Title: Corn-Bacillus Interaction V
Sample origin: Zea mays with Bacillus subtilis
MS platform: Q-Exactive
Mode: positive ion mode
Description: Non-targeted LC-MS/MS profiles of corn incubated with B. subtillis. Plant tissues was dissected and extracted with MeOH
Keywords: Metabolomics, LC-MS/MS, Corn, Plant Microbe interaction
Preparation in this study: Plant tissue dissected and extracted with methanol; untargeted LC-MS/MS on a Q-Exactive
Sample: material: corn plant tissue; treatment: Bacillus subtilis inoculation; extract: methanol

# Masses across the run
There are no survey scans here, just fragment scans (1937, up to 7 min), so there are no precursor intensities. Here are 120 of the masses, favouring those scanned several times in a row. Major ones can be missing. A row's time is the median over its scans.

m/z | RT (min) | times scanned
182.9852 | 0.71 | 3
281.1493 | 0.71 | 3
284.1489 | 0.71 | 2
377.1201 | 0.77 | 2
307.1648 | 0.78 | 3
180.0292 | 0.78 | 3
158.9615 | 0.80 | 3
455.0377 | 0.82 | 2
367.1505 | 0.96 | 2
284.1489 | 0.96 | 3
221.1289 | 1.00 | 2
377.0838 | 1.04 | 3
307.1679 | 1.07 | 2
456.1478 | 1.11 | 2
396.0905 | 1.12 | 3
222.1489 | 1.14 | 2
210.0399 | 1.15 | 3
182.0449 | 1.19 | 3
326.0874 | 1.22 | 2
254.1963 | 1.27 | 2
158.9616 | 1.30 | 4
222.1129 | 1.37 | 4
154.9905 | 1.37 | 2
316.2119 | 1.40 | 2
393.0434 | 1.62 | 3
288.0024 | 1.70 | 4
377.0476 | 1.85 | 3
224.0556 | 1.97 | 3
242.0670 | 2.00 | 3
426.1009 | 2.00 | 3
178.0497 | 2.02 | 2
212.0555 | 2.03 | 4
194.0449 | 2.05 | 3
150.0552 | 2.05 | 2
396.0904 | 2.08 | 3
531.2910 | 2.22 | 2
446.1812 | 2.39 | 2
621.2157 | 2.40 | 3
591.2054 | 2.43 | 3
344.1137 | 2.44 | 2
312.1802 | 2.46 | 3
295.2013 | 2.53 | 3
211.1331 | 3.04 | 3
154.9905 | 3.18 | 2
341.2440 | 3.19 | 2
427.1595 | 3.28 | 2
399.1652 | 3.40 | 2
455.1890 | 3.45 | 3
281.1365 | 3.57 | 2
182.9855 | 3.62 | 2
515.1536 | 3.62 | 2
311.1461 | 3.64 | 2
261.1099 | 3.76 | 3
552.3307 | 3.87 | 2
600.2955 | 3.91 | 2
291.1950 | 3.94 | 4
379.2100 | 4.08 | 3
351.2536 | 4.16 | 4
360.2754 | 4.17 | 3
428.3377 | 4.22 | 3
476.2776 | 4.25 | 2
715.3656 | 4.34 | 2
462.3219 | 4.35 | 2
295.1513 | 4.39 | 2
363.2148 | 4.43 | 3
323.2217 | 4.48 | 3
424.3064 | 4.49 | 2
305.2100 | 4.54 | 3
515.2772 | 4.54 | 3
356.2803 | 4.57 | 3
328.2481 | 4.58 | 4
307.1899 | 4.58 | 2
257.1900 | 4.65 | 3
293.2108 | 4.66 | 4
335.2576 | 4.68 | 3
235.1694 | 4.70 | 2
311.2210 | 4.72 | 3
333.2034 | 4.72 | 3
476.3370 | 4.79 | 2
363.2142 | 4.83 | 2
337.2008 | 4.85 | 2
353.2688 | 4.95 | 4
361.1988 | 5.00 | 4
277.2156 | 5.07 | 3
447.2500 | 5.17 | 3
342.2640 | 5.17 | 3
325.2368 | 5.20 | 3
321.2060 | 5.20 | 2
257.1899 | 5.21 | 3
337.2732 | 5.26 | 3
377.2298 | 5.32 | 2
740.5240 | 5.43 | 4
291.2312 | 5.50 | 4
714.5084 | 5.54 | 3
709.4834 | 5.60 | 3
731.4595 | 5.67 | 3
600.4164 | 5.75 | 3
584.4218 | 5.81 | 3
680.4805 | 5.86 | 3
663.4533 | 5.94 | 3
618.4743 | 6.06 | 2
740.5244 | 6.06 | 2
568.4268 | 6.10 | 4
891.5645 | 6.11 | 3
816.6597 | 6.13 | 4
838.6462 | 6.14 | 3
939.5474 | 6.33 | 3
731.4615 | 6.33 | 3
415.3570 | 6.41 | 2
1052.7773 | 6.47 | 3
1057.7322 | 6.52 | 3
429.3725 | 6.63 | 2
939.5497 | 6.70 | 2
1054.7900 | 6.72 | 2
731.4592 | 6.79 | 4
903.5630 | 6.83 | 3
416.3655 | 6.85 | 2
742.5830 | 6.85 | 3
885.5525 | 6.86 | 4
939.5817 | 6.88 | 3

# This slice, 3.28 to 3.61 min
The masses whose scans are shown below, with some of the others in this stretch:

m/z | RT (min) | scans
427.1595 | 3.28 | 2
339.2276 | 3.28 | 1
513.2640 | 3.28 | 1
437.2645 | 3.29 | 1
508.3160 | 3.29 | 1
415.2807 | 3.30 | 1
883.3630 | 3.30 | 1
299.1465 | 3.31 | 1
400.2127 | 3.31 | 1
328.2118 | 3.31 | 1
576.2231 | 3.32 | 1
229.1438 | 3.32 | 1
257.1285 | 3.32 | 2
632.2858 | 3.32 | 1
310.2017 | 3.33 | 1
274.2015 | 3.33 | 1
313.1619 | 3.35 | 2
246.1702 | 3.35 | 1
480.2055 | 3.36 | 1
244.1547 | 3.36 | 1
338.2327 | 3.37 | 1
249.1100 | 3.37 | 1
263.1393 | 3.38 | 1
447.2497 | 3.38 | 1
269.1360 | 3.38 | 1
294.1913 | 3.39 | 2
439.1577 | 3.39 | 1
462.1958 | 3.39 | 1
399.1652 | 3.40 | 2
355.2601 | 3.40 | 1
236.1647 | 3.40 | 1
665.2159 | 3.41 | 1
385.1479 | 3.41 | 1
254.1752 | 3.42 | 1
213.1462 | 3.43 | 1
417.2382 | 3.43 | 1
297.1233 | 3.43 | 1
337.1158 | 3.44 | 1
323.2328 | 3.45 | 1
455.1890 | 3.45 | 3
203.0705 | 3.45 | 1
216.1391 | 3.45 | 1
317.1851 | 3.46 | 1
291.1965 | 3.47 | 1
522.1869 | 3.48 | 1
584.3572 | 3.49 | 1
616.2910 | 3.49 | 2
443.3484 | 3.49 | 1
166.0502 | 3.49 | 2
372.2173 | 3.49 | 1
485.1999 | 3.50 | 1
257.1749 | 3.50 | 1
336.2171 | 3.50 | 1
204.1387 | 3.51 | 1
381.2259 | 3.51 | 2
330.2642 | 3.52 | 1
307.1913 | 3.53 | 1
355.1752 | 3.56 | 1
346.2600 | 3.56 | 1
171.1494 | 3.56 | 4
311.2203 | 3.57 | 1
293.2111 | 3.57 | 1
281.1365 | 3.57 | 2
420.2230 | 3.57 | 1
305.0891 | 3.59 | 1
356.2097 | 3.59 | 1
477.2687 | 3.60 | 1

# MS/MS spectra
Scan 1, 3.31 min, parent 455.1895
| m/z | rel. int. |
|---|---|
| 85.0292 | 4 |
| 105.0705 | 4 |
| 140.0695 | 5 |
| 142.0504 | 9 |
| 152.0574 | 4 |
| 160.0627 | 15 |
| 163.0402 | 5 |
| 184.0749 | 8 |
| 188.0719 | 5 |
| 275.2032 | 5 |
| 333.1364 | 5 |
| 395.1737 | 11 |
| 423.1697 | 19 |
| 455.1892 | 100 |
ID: Fragments with one fitting formula: 142.0504 C6H8NO3+, 105.0705 C8H9+, 85.0292 C4H5O2+. No formula scored well. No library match.

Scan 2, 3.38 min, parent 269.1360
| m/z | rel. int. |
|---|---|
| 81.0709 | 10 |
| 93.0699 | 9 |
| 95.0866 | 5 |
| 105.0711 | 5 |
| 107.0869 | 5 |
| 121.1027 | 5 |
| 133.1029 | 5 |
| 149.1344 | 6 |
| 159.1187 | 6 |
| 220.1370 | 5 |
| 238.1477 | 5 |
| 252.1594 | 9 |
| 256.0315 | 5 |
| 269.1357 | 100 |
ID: Ion formula C12H22NaO5+; adduct and structure open. A better scan would help confirm this.

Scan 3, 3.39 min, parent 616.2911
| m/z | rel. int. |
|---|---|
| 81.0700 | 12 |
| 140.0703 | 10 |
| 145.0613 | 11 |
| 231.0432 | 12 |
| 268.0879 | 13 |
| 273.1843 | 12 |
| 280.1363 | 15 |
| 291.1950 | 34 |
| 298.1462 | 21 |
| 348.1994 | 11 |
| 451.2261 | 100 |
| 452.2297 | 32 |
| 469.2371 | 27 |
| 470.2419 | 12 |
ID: Ion formula probably C28H46N3O10S+. This ion alone may not settle the call. Estimated probability 0.58.
Fragment ions: 469.2371 C23H37N2O6S+ loss of C5H9NO4 | 298.1462 C15H24NO3S+ | 291.1950 C18H27O3+ | 280.1363 C15H22NO2S+ | 273.1843 C18H25O2+ | 268.0879 C18H10N3+ | 145.0613 C5H9N2O3+ | 140.0703 C7H10NO2+ | 81.0700 C6H9+

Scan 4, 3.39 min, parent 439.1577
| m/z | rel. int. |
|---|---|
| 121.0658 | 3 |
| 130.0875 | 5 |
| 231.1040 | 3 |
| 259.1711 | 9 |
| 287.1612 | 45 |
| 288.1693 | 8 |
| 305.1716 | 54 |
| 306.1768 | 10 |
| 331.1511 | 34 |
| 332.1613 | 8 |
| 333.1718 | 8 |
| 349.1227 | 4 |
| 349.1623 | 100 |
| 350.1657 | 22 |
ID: Likely formula C19H28O10 ([M+Na]+, ion C19H28NaO10+). Estimated probability 0.72. Likely class: Carboxylic acids and derivatives.
Fragment ions: 331.1511 C17H24NaO5+ loss of C2H4O5 | 305.1716 C16H26NaO4+ loss of C3H2O6 | 287.1612 C16H24NaO3+ loss of C3H4O7 | 259.1711 C17H23O2+ loss of C2H5NaO8

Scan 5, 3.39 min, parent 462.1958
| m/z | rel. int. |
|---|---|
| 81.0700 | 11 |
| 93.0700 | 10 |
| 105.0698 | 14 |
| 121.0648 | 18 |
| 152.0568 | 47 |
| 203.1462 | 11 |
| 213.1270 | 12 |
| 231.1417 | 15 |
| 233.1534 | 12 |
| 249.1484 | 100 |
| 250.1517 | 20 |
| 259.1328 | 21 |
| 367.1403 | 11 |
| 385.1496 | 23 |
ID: Fragments with one fitting formula: 105.0698 C8H9+, 93.0700 C7H9+, 81.0700 C6H9+. No formula scored well. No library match.

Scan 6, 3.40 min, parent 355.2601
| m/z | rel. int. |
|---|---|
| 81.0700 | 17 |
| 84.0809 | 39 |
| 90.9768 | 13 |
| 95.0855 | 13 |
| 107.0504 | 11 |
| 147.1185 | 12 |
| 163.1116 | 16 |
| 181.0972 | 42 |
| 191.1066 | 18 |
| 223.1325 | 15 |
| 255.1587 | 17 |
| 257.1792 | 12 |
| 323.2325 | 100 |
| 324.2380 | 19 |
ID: Precursor loses CH4O to 323.2325. Fragments with one fitting formula: 107.0504 C7H7O+, 95.0855 C7H11+, 84.0809 C5H10N+, 81.0700 C6H9+. Possible markers: 84.0809 (lysine or pipecolate immonium). Formula candidates: C19H35N2O4+ 0.19. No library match.

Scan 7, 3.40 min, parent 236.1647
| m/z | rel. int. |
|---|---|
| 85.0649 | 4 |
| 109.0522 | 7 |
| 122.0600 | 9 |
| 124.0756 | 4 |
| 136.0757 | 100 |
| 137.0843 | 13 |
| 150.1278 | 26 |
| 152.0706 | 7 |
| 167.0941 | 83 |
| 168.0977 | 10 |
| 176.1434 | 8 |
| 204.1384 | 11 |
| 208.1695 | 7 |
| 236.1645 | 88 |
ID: Ion formula C14H22NO2+; adduct and structure open. Estimated probability 0.99.
Fragment ions: 236.1645 C14H22NO2+ precursor | 208.1695 C13H22NO+ loss of CO | 204.1384 C13H18NO+ loss of CH4O | 176.1434 C12H18N+ loss of C2H4O2 | 167.0941 C9H13NO2+• | 152.0706 C8H10NO2+ loss of C6H12 | 150.1278 C10H16N+ loss of C4H6O2 | 137.0843 C8H11NO+• | 136.0757 C8H10NO+ loss of C6H12O | 124.0756 C7H10NO+ loss of C7H12O | 122.0600 C7H8NO+ loss of C7H14O | 85.0649 C5H9O+ loss of C9H13NO

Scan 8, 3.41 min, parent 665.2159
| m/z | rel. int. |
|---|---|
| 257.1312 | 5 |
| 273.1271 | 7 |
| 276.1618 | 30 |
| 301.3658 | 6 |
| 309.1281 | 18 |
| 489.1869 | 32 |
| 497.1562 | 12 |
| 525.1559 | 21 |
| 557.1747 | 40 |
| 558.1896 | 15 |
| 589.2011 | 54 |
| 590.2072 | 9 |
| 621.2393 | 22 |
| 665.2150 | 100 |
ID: Precursor loses C6H8O6 to 489.1869. No formula scored well. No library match.

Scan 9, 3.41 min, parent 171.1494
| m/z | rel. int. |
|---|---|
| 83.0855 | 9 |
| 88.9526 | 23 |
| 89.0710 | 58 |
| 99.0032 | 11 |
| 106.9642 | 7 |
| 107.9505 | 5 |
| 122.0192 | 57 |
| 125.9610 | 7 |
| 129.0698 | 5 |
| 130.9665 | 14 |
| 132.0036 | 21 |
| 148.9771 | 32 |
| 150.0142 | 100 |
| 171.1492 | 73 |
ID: Ion formula probably C9H19N2O+. The call may need more than this one scan. Much of the strong signal is not assigned to this ion.

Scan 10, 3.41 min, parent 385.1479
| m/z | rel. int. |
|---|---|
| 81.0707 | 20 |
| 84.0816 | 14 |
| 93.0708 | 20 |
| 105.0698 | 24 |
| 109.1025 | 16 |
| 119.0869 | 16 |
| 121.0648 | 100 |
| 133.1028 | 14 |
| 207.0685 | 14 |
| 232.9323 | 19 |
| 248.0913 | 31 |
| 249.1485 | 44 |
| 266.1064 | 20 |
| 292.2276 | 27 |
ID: Fragments with one fitting formula: 105.0698 C8H9+, 93.0708 C7H9+, 84.0816 C5H10N+, 81.0707 C6H9+. No formula scored well. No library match.

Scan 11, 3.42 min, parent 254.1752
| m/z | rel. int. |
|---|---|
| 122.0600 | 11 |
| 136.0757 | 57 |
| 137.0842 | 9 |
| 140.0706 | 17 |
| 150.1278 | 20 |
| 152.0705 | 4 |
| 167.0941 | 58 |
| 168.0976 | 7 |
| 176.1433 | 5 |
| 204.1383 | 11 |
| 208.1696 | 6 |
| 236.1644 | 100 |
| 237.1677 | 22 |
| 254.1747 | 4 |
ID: Likely formula C14H23NO3 ([M+H]+, ion C14H24NO3+). Estimated probability 0.95.
Fragment ions: 254.1747 C14H24NO3+ precursor | 236.1644 C14H22NO2+ loss of H2O | 208.1696 C13H22NO+ loss of CH2O2 | 204.1383 C13H18NO+ | 176.1433 C12H18N+ loss of C2H6O3 | 167.0941 C9H13NO2+• | 150.1278 C10H16N+ loss of C4H8O3 | 140.0706 C7H10NO2+ loss of C7H14O | 136.0757 C8H10NO+ loss of C6H14O2 | 122.0600 C7H8NO+ loss of C7H16O2

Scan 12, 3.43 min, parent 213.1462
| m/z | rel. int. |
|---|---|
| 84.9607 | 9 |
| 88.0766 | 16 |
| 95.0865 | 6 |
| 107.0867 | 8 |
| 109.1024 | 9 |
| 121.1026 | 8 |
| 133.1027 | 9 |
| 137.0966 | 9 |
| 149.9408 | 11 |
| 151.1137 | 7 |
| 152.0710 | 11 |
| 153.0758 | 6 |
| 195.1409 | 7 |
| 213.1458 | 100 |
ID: No formula scored well. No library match.

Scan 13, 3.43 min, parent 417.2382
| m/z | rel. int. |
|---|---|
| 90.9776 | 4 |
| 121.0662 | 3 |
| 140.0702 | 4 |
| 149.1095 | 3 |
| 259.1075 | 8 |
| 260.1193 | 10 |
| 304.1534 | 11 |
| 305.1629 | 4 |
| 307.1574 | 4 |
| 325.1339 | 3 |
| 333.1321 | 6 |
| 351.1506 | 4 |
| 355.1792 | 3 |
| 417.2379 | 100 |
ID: No formula scored well. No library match.

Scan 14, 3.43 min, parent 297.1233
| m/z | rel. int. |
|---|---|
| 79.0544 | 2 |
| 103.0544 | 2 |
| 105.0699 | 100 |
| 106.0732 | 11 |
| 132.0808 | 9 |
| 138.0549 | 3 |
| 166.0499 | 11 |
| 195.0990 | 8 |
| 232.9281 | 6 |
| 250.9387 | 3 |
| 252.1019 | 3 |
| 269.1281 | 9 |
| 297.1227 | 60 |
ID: Ion formula probably C17H17N2O3+. Estimated probability 0.83.
Possible structures (probability): CCc1cc(=O)oc2nc(CCc3ccccc3)[nH]c(=O)c12 as [M+H]+, p=0.05 | COc1cc2c(cc1O)N=CC1CC3C=CC=CC3N1C2=O as [M+H]+, p=0.04 | O=C(O)C1=CC(=CC=NCCc2ccccc2)CC(C(=O)O)N1 as [M+H-H2O]+, p=0.04 | other, p=0.87
Fragment ions: 297.1227 C17H17N2O3+ precursor | 269.1281 C16H17N2O2+ loss of CO | 166.0499 C8H8NO3+ loss of C9H9N | 132.0808 C9H10N+ loss of C8H7NO3 | 105.0699 C8H9+ loss of C9H8N2O3

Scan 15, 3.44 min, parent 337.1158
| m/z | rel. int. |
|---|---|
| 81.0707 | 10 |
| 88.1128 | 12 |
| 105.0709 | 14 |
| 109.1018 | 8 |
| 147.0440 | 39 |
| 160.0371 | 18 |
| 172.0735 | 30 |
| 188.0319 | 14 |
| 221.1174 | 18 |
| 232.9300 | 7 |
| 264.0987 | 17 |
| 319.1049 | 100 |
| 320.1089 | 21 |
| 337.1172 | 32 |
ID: Likely formula C17H18N2O4 ([M+Na]+, ion C17H18N2NaO4+). Estimated probability 0.76.
Fragment ions: 337.1172 C17H18N2NaO4+ precursor | 319.1049 C17H16N2NaO3+ loss of H2O | 264.0987 C15H15NNaO2+ loss of C2H3NO2 | 221.1174 C13H17O3+ loss of C4HN2NaO | 188.0319 C8H7NNaO3+ loss of C9H11NO | 172.0735 C9H11NNaO+ loss of C8H7NO3 | 160.0371 C7H7NNaO2+ loss of C10H11NO2 | 147.0440 C9H7O2+ loss of C8H11N2NaO2 | 109.1018 C8H13+ | 105.0709 C8H9+ | 81.0707 C6H9+

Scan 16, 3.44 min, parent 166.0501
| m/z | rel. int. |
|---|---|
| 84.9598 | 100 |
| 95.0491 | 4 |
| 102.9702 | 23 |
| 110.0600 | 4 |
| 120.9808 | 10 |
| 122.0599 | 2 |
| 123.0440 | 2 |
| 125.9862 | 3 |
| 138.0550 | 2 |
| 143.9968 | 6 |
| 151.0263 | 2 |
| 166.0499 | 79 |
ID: Ion formula probably C8H8NO3+. May be an in-source fragment. Much of the strong signal is not assigned to this ion.

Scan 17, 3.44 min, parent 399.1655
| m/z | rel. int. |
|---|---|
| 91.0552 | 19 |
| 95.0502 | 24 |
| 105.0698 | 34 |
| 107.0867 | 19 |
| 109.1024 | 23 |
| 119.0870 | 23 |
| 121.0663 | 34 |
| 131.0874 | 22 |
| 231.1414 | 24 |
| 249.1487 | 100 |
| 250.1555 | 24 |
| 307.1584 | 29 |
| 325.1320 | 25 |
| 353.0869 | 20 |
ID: Ion formula probably C19H27O9+. Estimated probability 0.59.
Fragment ions: 250.1555 C15H22O3+• | 249.1487 C15H21O3+ loss of C4H6O6 | 109.1024 C8H13+ | 107.0867 C8H11+ | 105.0698 C8H9+ | 95.0502 C6H7O+ | 91.0552 C7H7+

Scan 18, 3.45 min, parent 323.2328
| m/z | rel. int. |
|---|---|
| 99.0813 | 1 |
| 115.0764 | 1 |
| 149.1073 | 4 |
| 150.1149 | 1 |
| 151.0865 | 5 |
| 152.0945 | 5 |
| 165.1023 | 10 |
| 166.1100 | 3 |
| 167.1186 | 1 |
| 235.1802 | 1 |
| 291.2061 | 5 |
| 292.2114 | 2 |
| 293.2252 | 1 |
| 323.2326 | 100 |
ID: Ion formula probably C18H31N2O3+. Estimated probability 0.51.
Fragment ions: 323.2326 C18H31N2O3+ precursor | 291.2061 C17H27N2O2+ loss of CH4O | 235.1802 C14H23N2O+ loss of C4H8O2 | 167.1186 C9H15N2O+ loss of C9H16O2 | 166.1100 C9H14N2O+• | 165.1023 C9H13N2O+ loss of C9H18O2 | 152.0945 C8H12N2O+• | 151.0865 C8H11N2O+ loss of C10H20O2 | 150.1149 C9H14N2+• | 149.1073 C9H13N2+ loss of C9H18O3 | 115.0764 C6H11O2+ | 99.0813 C6H11O+

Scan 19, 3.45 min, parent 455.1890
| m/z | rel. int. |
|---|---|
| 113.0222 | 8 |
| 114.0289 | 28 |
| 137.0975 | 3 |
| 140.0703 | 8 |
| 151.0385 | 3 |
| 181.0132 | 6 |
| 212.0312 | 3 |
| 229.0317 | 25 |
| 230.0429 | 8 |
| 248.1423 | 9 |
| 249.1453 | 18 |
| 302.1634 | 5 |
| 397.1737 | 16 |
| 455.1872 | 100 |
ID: No formula scored well. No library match.

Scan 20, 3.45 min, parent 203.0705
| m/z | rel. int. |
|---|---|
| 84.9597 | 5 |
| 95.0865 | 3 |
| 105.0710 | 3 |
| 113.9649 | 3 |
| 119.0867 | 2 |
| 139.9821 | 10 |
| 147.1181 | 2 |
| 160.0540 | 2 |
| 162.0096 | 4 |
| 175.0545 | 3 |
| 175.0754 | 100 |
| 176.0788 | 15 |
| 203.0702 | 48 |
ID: Ion formula probably C12H11O3+. Estimated probability 0.78.
Fragment ions: 203.0702 C12H11O3+ precursor | 175.0754 C11H11O2+ loss of CO

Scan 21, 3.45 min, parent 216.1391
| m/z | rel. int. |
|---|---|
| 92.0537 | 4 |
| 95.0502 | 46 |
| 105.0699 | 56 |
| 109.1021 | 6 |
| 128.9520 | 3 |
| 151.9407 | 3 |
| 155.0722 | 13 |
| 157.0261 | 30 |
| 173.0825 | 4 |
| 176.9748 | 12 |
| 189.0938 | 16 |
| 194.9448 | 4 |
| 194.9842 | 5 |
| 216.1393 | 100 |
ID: [M+H]+ of C14H17NO; best candidate, uncertain: N-(2-phenylethyl)hexa-2,4-dienamide, CC=CC=CC(=O)NCCc1ccccc1. Estimated probability 0.50.
Possible structures for C14H17NO [M+H]+ (probability): N-(2-phenylethyl)hexa-2,4-dienamide, CC=CC=CC(=O)NCCc1ccccc1, p=0.50 | other, p=0.50
Fragment ions: 216.1393 C14H18NO+ precursor | 155.0722 C11H9N+• | 109.1021 C8H13+ loss of C6H5NO | 105.0699 C8H9+ loss of C6H9NO | 95.0502 C6H7O+ loss of C8H11N

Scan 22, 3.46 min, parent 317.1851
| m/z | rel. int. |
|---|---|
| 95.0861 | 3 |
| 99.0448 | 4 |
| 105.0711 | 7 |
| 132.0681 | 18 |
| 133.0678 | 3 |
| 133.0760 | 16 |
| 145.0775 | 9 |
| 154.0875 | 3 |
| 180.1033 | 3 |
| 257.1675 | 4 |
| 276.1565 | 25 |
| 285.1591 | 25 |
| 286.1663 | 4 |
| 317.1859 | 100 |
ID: Ion formula probably C18H25N2O3+. Estimated probability 0.72. Likely class: Quinolines and derivatives.
Fragment ions: 317.1859 C18H25N2O3+ precursor | 286.1663 C17H22N2O2+• | 285.1591 C17H21N2O2+ loss of CH4O | 180.1033 C10H14NO2+ loss of C8H11NO | 154.0875 C8H12NO2+ loss of C10H13NO | 133.0760 C8H9N2+ loss of C10H16O3 | 132.0681 C8H8N2+• | 105.0711 C8H9+ | 99.0448 C5H7O2+ | 95.0861 C7H11+

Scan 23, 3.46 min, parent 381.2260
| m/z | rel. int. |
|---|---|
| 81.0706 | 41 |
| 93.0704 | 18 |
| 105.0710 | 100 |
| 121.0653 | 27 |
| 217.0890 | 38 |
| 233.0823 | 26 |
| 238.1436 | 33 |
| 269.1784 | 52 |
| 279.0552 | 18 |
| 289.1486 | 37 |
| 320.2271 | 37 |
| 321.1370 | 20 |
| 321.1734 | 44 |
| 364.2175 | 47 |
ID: Fragments with one fitting formula: 121.0653 C8H9O+, 105.0710 C8H9+, 93.0704 C7H9+, 81.0706 C6H9+. No formula scored well. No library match.

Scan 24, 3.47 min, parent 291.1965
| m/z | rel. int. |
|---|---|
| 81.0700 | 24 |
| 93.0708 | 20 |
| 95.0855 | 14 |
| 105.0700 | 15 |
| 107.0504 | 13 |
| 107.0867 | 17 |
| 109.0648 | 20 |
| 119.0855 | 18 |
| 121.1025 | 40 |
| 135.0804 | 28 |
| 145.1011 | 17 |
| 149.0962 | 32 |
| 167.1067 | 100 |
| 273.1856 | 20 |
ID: Precursor loses H2O to 273.1856. Fragments with one fitting formula: 145.1011 C11H13+, 119.0855 C9H11+, 107.0867 C8H11+, 105.0700 C8H9+, 95.0855 C7H11+, 93.0708 C7H9+, 81.0700 C6H9+. No formula scored well. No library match.

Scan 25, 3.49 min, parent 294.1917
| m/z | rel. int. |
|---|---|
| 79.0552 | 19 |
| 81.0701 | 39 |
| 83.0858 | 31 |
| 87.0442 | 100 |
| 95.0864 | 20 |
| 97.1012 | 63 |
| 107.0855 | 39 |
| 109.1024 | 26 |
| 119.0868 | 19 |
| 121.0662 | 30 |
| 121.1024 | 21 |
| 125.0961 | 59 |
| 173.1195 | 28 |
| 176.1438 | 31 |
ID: Ion formula probably C13H28NO6+. Estimated probability 0.66.
Fragment ions: 176.1438 C12H18N+ | 173.1195 C12H15N+• | 125.0961 C8H13O+ | 121.1024 C9H13+ | 109.1024 C8H13+ | 107.0855 C8H11+ | 97.1012 C7H13+ loss of C6H15NO6 | 95.0864 C7H11+ | 87.0442 C4H7O2+ | 83.0858 C6H11+ | 81.0701 C6H9+ | 79.0552 C6H7+

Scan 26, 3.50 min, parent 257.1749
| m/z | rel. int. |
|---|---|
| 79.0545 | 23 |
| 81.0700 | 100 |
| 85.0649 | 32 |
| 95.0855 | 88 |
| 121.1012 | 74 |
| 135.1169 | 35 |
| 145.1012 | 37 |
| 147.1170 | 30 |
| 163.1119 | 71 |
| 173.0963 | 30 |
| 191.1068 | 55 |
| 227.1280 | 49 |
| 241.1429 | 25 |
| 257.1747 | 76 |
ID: Ion formula C14H25O4+; adduct and structure open. Estimated probability 0.99.
Fragment ions: 257.1747 C14H25O4+ precursor | 241.1429 C13H21O4+ loss of CH4 | 227.1280 C12H19O4+ loss of C2H6 | 191.1068 C12H15O2+ | 173.0963 C12H13O+ | 163.1119 C11H15O+ | 147.1170 C11H15+ | 145.1012 C11H13+ | 135.1169 C10H15+ loss of C4H10O4 | 121.1012 C9H13+ loss of C5H12O4 | 95.0855 C7H11+ loss of C7H14O4 | 85.0649 C5H9O+ loss of C9H16O3 | 81.0700 C6H9+ loss of C8H16O4 | 79.0545 C6H7+ loss of C8H18O4

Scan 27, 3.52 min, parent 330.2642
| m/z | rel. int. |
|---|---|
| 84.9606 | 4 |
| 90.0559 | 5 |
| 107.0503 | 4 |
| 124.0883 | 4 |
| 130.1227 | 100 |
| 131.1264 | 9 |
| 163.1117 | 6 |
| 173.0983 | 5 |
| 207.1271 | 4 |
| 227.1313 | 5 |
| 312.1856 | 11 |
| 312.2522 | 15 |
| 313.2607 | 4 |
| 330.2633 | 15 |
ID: Ion formula C18H36NO4+; adduct and structure open. Estimated probability 0.99.
Fragment ions: 330.2633 C18H36NO4+ precursor | 312.2522 C18H34NO3+ loss of H2O | 163.1117 C11H15O+ | 130.1227 C7H16NO+ | 107.0503 C7H7O+ | 90.0559 C3H8NO2+

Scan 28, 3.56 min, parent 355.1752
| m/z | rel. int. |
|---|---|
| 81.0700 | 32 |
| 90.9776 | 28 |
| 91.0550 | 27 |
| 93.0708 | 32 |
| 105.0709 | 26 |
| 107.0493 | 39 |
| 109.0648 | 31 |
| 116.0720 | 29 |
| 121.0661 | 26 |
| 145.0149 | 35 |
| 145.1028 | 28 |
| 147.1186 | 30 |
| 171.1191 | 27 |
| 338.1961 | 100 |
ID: Likely formula C18H26O7 ([M+H]+, ion C18H27O7+). Much of the strong signal is not assigned to this ion.

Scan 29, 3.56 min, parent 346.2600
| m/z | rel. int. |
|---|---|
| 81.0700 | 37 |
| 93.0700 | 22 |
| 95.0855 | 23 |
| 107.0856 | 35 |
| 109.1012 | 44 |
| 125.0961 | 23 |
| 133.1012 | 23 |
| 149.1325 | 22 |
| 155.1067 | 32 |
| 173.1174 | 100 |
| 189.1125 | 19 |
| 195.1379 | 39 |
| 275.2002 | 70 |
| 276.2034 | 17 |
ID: Likely formula C18H32O5 ([M+NH4]+, ion C18H36NO5+). Estimated probability 0.98. Likely class: Fatty Acyls.
Fragment ions: 275.2002 C18H27O2+ | 189.1125 C9H17O4+ loss of C9H19NO | 173.1174 C9H17O3+ loss of C9H19NO2 | 155.1067 C9H15O2+ loss of C9H21NO3 | 149.1325 C11H17+ | 133.1012 C10H13+ | 125.0961 C8H13O+ | 109.1012 C8H13+ | 107.0856 C8H11+ | 95.0855 C7H11+ | 93.0700 C7H9+ | 81.0700 C6H9+

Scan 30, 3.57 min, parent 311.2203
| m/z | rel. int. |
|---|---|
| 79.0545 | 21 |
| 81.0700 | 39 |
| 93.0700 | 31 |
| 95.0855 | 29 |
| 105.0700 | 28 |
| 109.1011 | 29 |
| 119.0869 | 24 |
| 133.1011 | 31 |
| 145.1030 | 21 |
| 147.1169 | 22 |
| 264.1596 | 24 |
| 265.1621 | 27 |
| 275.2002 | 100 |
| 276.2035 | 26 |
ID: Ion formula C18H31O4+; adduct and structure open. Estimated probability 1.00. Likely class: Fatty Acyls.
Fragment ions: 275.2002 C18H27O2+ loss of 2 H2O | 147.1169 C11H15+ loss of C7H16O4 | 133.1011 C10H13+ loss of C8H18O4 | 109.1011 C8H13+ | 105.0700 C8H9+ | 95.0855 C7H11+ | 93.0700 C7H9+ | 81.0700 C6H9+ | 79.0545 C6H7+

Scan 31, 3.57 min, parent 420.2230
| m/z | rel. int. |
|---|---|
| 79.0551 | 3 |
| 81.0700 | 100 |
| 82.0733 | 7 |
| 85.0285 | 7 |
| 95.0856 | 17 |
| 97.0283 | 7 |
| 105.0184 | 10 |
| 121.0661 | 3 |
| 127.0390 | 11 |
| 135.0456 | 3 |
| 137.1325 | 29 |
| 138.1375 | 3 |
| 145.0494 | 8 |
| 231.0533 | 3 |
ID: Likely formula C19H30O9 ([M+NH4]+, ion C19H34NO9+). Estimated probability 0.98.
Possible structures for C19H30O9 [M+NH4]+ (probability): C=CC(C)(CCC=C(C)C)OC1OC(COC(=O)CC(=O)O)C(O)C(O)C1O, p=0.44 | CC(C)=CCCC(C)=CCOC1OC(COC(=O)CC(=O)O)C(O)C(O)C1O, p=0.33 | other, p=0.23
Fragment ions: 145.0494 C6H9O4+ | 137.1325 C10H17+ | 127.0390 C6H7O3+ | 105.0184 C3H5O4+ | 97.0283 C5H5O2+ | 95.0856 C7H11+ | 85.0285 C4H5O2+ | 81.0700 C6H9+

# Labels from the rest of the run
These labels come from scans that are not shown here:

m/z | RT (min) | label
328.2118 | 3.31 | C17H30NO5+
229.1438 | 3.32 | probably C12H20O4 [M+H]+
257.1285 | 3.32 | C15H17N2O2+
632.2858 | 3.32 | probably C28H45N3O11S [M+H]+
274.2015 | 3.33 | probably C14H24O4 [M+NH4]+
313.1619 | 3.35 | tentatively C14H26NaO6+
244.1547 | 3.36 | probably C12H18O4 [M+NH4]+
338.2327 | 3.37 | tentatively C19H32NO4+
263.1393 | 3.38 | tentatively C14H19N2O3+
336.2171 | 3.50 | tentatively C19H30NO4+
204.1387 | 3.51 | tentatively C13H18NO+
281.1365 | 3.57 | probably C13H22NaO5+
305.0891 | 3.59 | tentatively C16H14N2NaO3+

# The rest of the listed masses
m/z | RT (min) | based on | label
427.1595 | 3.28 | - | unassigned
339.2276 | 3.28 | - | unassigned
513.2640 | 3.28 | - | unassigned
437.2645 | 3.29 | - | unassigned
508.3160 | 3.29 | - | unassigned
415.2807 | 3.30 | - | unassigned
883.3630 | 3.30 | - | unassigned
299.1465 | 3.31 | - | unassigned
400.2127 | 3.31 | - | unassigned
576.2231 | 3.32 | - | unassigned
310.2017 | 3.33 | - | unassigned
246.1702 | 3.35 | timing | probably [M+NH4]+ of the molecule that gives 229.1438 (C12H20O4)
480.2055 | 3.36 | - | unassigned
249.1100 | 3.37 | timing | probably [M+Na]+ of the molecule that gives 244.1547 (C12H18O4)
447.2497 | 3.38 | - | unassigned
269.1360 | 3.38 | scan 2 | probably C12H22NaO5+
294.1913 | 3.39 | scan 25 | tentatively C13H28NO6+
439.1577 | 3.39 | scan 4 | probably C19H28O10 [M+Na]+
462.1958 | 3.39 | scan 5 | unassigned
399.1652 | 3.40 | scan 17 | tentatively C19H27O9+
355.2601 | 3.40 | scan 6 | unassigned
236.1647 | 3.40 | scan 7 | C14H22NO2+
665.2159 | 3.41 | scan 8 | unassigned
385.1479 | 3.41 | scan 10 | unassigned
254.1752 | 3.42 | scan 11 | probably C14H23NO3 [M+H]+
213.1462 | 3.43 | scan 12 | unassigned
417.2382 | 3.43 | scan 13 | unassigned
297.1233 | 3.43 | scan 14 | tentatively C17H17N2O3+
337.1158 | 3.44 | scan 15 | probably C17H18N2O4 [M+Na]+
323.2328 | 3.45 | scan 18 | tentatively C18H31N2O3+
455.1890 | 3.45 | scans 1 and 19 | unassigned
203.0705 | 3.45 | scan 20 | tentatively C12H11O3+
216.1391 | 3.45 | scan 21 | tentatively N-(2-phenylethyl)hexa-2,4-dienamide, C14H17NO [M+H]+
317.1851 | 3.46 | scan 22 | tentatively C18H25N2O3+
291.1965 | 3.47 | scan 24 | unassigned
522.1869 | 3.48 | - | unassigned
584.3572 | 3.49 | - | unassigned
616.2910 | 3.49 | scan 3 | tentatively C28H46N3O10S+
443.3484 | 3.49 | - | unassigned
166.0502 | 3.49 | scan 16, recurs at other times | tentatively C8H8NO3+ (the spectrum may be mixed) (perhaps background, or a peak's tail)
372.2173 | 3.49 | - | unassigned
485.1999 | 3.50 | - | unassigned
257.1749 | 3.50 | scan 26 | C14H25O4+
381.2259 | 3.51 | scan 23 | unassigned
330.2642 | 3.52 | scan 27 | C18H36NO4+
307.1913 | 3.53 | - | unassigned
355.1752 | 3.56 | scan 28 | probably C18H26O7 [M+H]+ (the spectrum may be mixed)
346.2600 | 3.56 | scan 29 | probably C18H32O5 [M+NH4]+
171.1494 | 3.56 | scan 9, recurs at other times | tentatively C9H19N2O+ (the spectrum may be mixed) (perhaps background, or a peak's tail)
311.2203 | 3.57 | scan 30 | C18H31O4+
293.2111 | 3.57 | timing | probably [M+H-2H2O]+ of the molecule that gives 346.2600 (C18H32O5)
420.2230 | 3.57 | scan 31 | probably C19H30O9 [M+NH4]+
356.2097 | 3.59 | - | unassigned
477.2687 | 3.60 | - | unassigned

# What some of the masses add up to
- At 3.32 min, 2 masses probably come from one molecule, C12H20O4: 229.1438 [M+H]+ and 246.1702 [M+NH4]+.
- At 3.36 min, 2 masses probably come from one molecule, C12H18O4: 244.1547 [M+NH4]+ and 249.1100 [M+Na]+.
- At 3.56 min, 2 masses probably come from one molecule, C18H32O5: 346.2600 [M+NH4]+ and 293.2111 [M+H-2H2O]+.